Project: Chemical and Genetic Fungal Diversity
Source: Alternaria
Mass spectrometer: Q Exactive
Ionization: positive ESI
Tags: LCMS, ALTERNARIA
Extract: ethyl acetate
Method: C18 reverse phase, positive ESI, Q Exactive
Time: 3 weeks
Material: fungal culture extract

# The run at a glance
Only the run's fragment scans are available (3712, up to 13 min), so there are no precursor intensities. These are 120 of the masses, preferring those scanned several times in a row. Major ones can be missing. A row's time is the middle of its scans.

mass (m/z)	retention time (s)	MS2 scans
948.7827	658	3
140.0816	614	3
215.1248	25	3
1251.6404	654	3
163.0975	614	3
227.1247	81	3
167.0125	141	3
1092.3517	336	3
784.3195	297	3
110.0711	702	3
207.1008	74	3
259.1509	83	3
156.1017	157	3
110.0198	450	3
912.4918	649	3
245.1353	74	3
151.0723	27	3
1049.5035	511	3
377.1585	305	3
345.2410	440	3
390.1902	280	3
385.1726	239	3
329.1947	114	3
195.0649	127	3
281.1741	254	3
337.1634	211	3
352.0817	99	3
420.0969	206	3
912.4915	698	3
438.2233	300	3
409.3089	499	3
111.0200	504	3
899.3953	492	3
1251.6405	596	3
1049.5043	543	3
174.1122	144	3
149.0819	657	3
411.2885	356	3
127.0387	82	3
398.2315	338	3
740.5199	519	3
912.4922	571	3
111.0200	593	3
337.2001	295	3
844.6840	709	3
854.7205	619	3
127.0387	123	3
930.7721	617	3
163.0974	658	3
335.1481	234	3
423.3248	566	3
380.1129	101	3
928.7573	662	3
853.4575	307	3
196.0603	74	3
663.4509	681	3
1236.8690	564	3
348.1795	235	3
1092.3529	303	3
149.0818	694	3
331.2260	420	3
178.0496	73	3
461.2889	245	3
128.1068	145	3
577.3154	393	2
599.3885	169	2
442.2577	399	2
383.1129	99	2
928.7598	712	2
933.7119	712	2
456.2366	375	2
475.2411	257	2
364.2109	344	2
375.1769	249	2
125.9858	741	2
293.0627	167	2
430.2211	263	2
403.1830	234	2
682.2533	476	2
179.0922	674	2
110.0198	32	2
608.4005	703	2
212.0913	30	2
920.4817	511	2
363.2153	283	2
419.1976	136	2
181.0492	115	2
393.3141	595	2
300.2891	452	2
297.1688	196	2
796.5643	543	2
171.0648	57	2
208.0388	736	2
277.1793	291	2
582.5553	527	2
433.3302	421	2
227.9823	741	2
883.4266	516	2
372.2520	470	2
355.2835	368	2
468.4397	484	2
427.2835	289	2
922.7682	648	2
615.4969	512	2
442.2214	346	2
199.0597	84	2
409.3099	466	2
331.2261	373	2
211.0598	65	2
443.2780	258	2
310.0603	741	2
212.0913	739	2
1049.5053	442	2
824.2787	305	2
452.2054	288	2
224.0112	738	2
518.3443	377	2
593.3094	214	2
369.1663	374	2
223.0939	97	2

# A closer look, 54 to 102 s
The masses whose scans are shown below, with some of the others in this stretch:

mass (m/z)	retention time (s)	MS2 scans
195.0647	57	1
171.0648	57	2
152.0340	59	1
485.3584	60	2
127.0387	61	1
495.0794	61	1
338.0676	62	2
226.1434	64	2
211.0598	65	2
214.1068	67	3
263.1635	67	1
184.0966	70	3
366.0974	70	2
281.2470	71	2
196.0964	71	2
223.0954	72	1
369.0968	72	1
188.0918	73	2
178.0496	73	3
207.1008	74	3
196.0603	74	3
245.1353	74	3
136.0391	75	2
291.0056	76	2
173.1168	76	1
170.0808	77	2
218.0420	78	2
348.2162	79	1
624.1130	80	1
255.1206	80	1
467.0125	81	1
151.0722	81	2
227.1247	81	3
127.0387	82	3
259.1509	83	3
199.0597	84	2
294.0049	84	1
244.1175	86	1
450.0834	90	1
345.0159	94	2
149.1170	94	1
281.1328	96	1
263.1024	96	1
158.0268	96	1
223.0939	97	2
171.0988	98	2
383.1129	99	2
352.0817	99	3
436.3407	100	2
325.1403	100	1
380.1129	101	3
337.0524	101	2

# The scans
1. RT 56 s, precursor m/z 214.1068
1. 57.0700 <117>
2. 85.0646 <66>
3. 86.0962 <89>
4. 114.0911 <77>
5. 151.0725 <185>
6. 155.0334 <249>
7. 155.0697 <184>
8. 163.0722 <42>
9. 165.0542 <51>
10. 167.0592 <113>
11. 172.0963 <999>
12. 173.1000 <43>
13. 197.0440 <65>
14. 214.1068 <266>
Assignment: Composition C10H16NO4+; not identified further. Estimated probability 0.99.
Fragment ions: 214.1068 C10H16NO4+ precursor; 172.0963 C8H14NO3+ (loss of C2H2O); 165.0542 C9H9O3+; 155.0697 C8H11O3+ (loss of C2H5NO); 155.0334 C7H7O4+ (loss of C3H9N); 114.0911 C6H12NO+ (loss of C4H4O3); 86.0962 C5H12N+ (loss of C5H4O4); 85.0646 C5H9O+ (loss of C5H7NO3); 57.0700 C4H9+ (loss of C6H7NO4)

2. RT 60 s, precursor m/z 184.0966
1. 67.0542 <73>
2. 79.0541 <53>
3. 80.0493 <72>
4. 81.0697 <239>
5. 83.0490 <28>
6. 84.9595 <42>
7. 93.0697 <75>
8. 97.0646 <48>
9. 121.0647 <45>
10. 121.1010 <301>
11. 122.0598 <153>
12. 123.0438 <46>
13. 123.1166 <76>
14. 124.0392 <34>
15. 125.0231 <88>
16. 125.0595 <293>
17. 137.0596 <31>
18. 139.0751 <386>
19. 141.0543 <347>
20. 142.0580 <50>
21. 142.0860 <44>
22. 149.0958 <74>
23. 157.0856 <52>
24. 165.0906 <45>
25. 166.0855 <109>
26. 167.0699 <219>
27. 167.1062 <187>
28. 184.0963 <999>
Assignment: Composition C9H14NO3+; not identified further. Estimated probability 1.00.
Fragment ions: 184.0963 C9H14NO3+ precursor; 167.0699 C9H11O3+ (loss of NH3); 166.0855 C9H12NO2+ (loss of H2O); 157.0856 C8H13O3+ (loss of HCN); 142.0860 C7H12NO2+ (loss of C2H2O); 141.0543 C7H9O3+ (loss of C2H5N); 139.0751 C8H11O2+ (loss of CH3NO); 137.0596 C8H9O2+ (loss of CH5NO); 125.0595 C7H9O2+ (loss of C2H5NO); 125.0231 C6H5O3+ (loss of C3H9N); 124.0392 C6H6NO2+ (loss of C3H8O); 123.0438 C7H7O2+ (loss of C2H7NO); 122.0598 C7H8NO+ (loss of C2H6O2); 121.0647 C8H9O+ (loss of CH5NO2); 97.0646 C6H9O+ (loss of C3H5NO2); 93.0697 C7H9+ (loss of C2H5NO3); 83.0490 C5H7O+ (loss of C4H7NO2); 81.0697 C6H9+ (loss of C3H5NO3); 80.0493 C5H6N+ (loss of C4H8O3); 79.0541 C6H7+ (loss of C3H7NO3); 67.0542 C5H7+ (loss of C4H7NO3)

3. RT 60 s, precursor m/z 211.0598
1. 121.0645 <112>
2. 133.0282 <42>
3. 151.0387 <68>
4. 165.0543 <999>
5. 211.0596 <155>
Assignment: Composition C10H11O5+; not identified further. Estimated probability 1.00.
Fragment ions: 211.0596 C10H11O5+ precursor; 165.0543 C9H9O3+ (loss of CH2O2); 151.0387 C8H7O3+ (loss of C2H4O2); 133.0282 C8H5O2+ (loss of C2H6O3); 121.0645 C8H9O+ (loss of C2H2O4)

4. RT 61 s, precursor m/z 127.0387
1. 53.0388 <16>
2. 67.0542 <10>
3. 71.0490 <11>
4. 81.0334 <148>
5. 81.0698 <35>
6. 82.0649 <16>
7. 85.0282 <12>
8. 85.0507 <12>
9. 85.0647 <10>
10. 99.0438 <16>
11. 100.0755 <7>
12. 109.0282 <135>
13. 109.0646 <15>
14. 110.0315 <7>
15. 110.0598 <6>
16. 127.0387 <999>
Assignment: Composition C6H7O3+; not identified further. Estimated probability 1.00.
Fragment ions: 127.0387 C6H7O3+ precursor; 109.0282 C6H5O2+ (loss of H2O); 99.0438 C5H7O2+ (loss of CO); 85.0282 C4H5O2+ (loss of C2H2O); 81.0334 C5H5O+ (loss of CH2O2); 71.0490 C4H7O+ (loss of C2O2); 53.0388 C4H5+ (loss of C2H2O3)

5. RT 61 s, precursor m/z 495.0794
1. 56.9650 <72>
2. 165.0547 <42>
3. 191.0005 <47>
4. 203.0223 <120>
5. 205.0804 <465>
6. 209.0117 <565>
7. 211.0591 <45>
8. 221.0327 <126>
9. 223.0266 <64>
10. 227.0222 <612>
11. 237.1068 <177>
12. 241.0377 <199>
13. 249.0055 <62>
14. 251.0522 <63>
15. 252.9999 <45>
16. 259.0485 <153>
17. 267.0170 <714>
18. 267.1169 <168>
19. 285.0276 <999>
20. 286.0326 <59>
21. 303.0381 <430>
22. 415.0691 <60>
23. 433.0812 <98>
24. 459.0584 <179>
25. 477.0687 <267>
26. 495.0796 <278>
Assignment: The ion is best explained as C18H14F3N8O4S+.
Fragment ions: 495.0796 C18H14F3N8O4S+ precursor; 477.0687 C18H12F3N8O3S+ (loss of H2O); 459.0584 C18H10F3N8O2S+ (loss of 2 H2O); 433.0812 C16H14FN8O4S+ (loss of C2F2); 191.0005 C4HF2N4O3+

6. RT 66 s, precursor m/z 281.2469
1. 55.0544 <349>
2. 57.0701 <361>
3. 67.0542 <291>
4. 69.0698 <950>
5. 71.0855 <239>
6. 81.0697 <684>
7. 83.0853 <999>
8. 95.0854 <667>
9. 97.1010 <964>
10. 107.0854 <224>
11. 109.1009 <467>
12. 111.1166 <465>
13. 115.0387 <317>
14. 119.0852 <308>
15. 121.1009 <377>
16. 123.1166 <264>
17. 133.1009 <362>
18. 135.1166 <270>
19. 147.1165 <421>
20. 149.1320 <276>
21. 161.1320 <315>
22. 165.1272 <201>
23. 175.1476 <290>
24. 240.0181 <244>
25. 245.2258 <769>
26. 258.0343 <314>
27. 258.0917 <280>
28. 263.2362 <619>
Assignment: Composition C18H33O2+; not identified further. Estimated probability 1.00.
Fragment ions: 263.2362 C18H31O+ (loss of H2O); 245.2258 C18H29+ (loss of 2 H2O); 165.1272 C11H17O+ (loss of C7H16O); 149.1320 C11H17+ (loss of C7H16O2); 147.1165 C11H15+; 135.1166 C10H15+ (loss of C8H18O2); 133.1009 C10H13+; 123.1166 C9H15+ (loss of C9H18O2); 121.1009 C9H13+ (loss of C9H20O2); 119.0852 C9H11+; 111.1166 C8H15+ (loss of C10H18O2); 109.1009 C8H13+ (loss of C10H20O2); 107.0854 C8H11+ (loss of C10H22O2); 97.1010 C7H13+ (loss of C11H20O2); 95.0854 C7H11+ (loss of C11H22O2); 83.0853 C6H11+ (loss of C12H22O2); 81.0697 C6H9+; 71.0855 C5H11+; 69.0698 C5H9+; 67.0542 C5H7+; 57.0701 C4H9+; 55.0544 C4H7+

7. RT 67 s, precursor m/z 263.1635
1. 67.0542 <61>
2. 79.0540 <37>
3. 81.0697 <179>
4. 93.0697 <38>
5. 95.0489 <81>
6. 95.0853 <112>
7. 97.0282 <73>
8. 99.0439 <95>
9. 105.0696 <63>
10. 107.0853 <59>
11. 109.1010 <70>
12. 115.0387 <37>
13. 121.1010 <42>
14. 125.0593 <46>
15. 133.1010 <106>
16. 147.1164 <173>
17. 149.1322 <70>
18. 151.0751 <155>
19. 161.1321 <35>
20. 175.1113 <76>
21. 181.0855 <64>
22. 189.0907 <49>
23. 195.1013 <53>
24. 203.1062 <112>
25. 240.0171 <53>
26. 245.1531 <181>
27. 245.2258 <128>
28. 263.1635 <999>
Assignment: Mass differences fit H2O to 245.1531, C5H8 to 195.1013. Fragments with one fitting formula: 161.1321 C12H17+, 149.1322 C11H17+, 147.1164 C11H15+, 133.1010 C10H13+, 125.0593 C7H9O2+, 121.1010 C9H13+, 115.0387 C5H7O3+, 109.1010 C8H13+, 107.0853 C8H11+, 105.0696 C8H9+, 99.0439 C5H7O2+, 97.0282 C5H5O2+, 95.0853 C7H11+, 95.0489 C6H7O+, 93.0697 C7H9+, 81.0697 C6H9+, 79.0540 C6H7+, 67.0542 C5H7+.

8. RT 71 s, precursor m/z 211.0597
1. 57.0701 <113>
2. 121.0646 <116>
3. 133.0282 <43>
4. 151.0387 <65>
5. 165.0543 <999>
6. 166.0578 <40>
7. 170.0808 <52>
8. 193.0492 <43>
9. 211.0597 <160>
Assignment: Ion C10H11O5+, likely [M+H]+ of C10H10O5; structure open. Estimated probability 0.88.
Fragment ions: 211.0597 C10H11O5+ precursor; 193.0492 C10H9O4+ (loss of H2O); 165.0543 C9H9O3+ (loss of CH2O2); 151.0387 C8H7O3+ (loss of C2H4O2); 133.0282 C8H5O2+ (loss of C2H6O3); 121.0646 C8H9O+ (loss of C2H2O4)

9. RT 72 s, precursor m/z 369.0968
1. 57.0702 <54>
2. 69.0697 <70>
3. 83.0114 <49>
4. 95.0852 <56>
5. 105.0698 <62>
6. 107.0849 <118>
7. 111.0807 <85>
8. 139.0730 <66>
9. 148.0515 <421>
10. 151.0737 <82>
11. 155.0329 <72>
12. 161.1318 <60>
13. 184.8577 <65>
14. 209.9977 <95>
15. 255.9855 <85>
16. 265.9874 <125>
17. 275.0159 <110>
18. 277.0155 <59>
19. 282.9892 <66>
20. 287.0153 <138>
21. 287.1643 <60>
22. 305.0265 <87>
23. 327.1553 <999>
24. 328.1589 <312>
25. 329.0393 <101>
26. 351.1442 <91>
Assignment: Fragments with one fitting formula: 161.1318 C12H17+, 111.0807 C7H11O+, 107.0849 C8H11+, 105.0698 C8H9+, 95.0852 C7H11+, 69.0697 C5H9+, 57.0702 C4H9+.

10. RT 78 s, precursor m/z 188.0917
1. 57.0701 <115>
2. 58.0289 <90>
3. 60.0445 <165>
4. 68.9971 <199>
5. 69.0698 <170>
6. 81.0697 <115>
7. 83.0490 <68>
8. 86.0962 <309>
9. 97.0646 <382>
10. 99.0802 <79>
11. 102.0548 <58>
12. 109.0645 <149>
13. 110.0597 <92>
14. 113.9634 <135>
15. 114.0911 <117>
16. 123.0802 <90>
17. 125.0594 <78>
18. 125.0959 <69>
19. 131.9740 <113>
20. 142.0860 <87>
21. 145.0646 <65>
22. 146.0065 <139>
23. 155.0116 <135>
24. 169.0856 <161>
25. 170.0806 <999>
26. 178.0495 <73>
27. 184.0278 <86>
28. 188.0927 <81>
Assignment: Composition C8H14NO4+; not identified further. Estimated probability 0.97.
Fragment ions: 188.0927 C8H14NO4+ precursor; 170.0806 C8H12NO3+ (loss of H2O); 142.0860 C7H12NO2+ (loss of CH2O2); 125.0594 C7H9O2+ (loss of CH5NO2); 114.0911 C6H12NO+ (loss of C2H2O3); 110.0597 C6H8NO+ (loss of C2H6O3); 109.0645 C7H9O+ (loss of CH5NO3); 102.0548 C4H8NO2+ (loss of C4H6O2); 99.0802 C6H11O+ (loss of C2H3NO3); 97.0646 C6H9O+ (loss of C2H5NO3); 86.0962 C5H12N+ (loss of C3H2O4); 83.0490 C5H7O+ (loss of C3H7NO3); 81.0697 C6H9+ (loss of C2H5NO4); 69.0698 C5H9+ (loss of C3H5NO4); 68.9971 C3HO2+ (loss of C5H13NO2); 60.0445 C2H6NO+ (loss of C6H8O3); 58.0289 C2H4NO+ (loss of C6H10O3); 57.0701 C4H9+ (loss of C4H5NO4)

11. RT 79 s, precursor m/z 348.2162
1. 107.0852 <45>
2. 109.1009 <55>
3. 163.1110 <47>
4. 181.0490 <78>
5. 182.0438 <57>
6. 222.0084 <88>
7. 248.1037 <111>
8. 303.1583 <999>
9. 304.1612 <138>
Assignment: Composition C20H30NO4+; not identified further. Estimated probability 0.96.
Fragment ions: 303.1583 C18H23O4+ (loss of C2H7N); 248.1037 C14H16O4+•; 182.0438 C8H8NO4+ (loss of C12H22); 181.0490 C9H9O4+ (loss of C11H21N); 163.1110 C11H15O+ (loss of C9H15NO3); 109.1009 C8H13+; 107.0852 C8H11+

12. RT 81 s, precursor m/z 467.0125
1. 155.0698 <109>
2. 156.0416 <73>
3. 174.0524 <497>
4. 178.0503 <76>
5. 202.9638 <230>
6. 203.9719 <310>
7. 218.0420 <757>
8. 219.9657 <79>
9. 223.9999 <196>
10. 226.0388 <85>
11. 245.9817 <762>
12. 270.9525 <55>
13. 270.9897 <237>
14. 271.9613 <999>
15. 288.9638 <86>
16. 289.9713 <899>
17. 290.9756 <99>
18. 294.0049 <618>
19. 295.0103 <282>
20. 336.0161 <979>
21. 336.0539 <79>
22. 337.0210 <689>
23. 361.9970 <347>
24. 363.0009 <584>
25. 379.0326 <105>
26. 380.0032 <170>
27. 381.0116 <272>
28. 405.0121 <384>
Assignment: Mass differences fit C3H2O3 to 381.0116. Fragments with one fitting formula: 155.0698 C8H11O3+.

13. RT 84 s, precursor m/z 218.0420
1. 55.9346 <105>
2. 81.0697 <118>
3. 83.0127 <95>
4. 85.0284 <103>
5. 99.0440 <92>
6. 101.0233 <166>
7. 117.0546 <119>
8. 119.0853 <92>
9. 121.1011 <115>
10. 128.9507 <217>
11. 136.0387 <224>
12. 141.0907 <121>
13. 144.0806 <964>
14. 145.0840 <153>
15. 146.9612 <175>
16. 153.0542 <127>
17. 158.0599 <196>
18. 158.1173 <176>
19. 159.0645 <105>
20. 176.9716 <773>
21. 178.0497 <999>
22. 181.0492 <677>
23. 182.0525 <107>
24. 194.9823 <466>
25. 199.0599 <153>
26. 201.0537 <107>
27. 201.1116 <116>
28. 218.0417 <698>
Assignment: Ion C9H9NNaO4+, likely [M+Na]+ of C9H9NO4; structure open. Much of the strong signal is not assigned to this ion.

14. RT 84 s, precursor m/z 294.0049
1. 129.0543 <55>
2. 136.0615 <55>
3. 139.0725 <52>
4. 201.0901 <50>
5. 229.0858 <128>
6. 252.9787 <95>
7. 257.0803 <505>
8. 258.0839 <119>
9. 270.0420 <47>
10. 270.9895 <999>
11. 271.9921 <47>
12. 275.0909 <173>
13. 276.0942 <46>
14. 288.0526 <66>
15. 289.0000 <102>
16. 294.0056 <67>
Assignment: Not annotated.

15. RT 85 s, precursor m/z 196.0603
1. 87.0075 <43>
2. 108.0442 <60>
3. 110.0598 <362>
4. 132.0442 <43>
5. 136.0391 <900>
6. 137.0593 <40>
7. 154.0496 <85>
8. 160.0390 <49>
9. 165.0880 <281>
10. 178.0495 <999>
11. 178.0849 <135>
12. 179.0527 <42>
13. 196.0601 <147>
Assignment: Comes out with scan 13, and together they fit one molecule, C9H9NO4, as [M+Na]+ there and [M+H]+ here. That would make the ion C9H10NO4+.
Fragment ions: 196.0601 C9H10NO4+ precursor; 178.0495 C9H8NO3+ (loss of H2O); 160.0390 C9H6NO2+ (loss of 2 H2O); 154.0496 C7H8NO3+ (loss of C2H2O); 136.0391 C7H6NO2+ (loss of C2H4O2); 132.0442 C8H6NO+ (loss of CH2O2 + H2O); 110.0598 C6H8NO+ (loss of C3H2O3); 108.0442 C6H6NO+ (loss of C3H4O3)

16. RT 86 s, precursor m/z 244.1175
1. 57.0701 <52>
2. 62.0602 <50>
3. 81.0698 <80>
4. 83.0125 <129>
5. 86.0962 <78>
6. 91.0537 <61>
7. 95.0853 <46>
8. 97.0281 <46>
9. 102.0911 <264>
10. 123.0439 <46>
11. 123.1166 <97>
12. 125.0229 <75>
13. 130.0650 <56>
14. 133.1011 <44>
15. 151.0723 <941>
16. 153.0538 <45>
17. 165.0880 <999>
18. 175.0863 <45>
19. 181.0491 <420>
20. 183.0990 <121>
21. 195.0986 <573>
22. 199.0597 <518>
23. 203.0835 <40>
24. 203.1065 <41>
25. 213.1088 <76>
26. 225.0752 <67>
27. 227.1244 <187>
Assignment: Best ion formula, uncertain: C11H18NO5+. Another ion of the same compound would help confirm this. Much of the strong signal is not assigned to this ion.

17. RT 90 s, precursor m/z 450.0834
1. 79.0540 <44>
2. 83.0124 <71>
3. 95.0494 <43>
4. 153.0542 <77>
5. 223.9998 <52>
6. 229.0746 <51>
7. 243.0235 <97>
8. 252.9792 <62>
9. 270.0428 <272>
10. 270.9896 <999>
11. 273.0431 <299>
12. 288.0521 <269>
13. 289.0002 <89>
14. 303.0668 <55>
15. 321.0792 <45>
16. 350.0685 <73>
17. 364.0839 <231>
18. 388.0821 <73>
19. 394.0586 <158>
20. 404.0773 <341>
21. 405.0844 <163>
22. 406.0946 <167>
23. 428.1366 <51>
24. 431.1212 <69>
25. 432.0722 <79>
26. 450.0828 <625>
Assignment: Mass differences fit CO2 to 406.0946, CH2O2 to 404.0773, C3H2O3 to 364.0839. Fragments with one fitting formula: 153.0542 C8H9O3+, 83.0124 C4H3O2+.

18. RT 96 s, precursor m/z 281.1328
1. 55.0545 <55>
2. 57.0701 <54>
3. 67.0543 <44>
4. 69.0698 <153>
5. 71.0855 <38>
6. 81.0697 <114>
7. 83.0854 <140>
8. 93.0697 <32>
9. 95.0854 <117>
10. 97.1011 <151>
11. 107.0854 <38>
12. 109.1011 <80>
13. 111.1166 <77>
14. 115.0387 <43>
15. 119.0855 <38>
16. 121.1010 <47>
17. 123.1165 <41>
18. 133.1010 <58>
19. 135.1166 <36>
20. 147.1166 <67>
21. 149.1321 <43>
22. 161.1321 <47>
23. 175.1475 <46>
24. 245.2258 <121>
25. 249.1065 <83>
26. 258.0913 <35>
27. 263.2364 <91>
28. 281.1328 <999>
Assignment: Ion C9H18N6NaO3+, likely [M+Na]+ of C9H18N6O3; structure open. Another ion of the same compound would help confirm this. Estimated probability 0.90.
Fragment ions: 281.1328 C9H18N6NaO3+ precursor; 249.1065 C8H14N6NaO2+ (loss of CH4O); 115.0387 C5H7O3+ (loss of C4H11N6Na); 71.0855 C5H11+; 69.0698 C5H9+; 67.0543 C5H7+; 57.0701 C4H9+; 55.0545 C4H7+

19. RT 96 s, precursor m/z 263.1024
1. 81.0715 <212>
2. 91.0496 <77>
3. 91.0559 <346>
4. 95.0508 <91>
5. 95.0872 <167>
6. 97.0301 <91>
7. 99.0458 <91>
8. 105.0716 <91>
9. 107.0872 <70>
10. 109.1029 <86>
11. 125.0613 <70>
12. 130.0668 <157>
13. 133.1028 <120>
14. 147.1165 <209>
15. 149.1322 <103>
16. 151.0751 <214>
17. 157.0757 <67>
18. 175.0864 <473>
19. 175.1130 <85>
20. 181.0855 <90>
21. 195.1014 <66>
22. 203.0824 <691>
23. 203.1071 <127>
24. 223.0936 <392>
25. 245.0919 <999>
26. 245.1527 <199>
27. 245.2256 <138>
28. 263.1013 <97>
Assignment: Best ion formula, uncertain: C13H15N2O4+. This scan alone may not settle the call.

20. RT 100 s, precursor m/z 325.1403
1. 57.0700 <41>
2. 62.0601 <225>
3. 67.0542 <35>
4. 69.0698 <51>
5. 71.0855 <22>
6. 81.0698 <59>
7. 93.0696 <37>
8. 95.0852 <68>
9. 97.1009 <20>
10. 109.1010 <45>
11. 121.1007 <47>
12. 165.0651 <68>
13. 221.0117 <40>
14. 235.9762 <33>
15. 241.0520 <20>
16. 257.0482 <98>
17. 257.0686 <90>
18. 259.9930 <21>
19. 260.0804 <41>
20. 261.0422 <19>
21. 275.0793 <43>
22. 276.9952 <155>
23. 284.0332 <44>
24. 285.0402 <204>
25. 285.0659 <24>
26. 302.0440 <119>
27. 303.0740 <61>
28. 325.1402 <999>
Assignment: Composition C18H22NaO4+; not identified further. Another ion of the same compound would help confirm this.

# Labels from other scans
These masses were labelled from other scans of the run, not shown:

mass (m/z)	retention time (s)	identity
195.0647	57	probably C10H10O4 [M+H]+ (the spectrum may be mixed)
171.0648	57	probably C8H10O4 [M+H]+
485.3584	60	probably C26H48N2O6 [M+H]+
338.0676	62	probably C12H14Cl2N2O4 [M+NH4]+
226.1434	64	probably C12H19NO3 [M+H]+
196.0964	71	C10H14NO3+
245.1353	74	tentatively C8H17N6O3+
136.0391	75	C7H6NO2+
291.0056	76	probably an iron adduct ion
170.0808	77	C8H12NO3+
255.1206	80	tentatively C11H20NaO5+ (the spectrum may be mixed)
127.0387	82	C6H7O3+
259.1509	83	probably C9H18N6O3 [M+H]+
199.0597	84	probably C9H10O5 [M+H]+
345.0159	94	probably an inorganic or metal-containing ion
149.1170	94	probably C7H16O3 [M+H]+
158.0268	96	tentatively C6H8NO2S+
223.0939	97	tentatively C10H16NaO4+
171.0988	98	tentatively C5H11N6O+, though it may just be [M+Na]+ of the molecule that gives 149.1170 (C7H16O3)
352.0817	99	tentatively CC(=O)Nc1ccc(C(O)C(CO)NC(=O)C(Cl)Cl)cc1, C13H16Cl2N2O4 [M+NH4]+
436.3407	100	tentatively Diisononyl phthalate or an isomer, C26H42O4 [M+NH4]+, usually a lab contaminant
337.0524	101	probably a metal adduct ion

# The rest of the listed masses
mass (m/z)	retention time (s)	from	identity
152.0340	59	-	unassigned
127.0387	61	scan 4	C6H7O3+
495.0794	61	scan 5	C18H14F3N8O4S+
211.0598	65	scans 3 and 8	probably C10H10O5 [M+H]+
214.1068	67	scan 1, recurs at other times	C10H16NO4+ (perhaps background, or a peak's tail)
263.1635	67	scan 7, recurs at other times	unassigned (perhaps background, or a peak's tail)
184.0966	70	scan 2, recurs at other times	C9H14NO3+ (perhaps background, or a peak's tail)
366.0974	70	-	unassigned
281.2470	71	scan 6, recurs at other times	C18H33O2+ (perhaps background, or a peak's tail)
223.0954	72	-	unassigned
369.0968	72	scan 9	unassigned
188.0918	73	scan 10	C8H14NO4+
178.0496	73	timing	probably [M+H-H2O]+ of the molecule that gives 196.0603 (C9H9NO4)
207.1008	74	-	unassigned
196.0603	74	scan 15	probably C9H9NO4 [M+H]+
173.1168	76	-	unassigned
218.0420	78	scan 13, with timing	probably [M+Na]+ of the molecule that gives 196.0603 (C9H9NO4)
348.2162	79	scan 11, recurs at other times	C20H30NO4+ (perhaps background, or a peak's tail)
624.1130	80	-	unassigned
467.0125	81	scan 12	unassigned
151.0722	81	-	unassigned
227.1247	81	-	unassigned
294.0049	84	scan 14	unassigned
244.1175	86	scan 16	tentatively C11H18NO5+ (the spectrum may be mixed)
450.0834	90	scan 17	unassigned
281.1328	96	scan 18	probably C9H18N6O3 [M+Na]+
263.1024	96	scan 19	tentatively C13H15N2O4+
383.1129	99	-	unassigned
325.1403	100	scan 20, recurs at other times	probably C18H22NaO4+ (perhaps background, or a peak's tail)
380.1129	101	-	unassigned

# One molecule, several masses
- At 74 s, 3 masses probably come from one molecule, C9H9NO4: 196.0603 [M+H]+, 218.0420 [M+Na]+ and 178.0496 [M+H-H2O]+.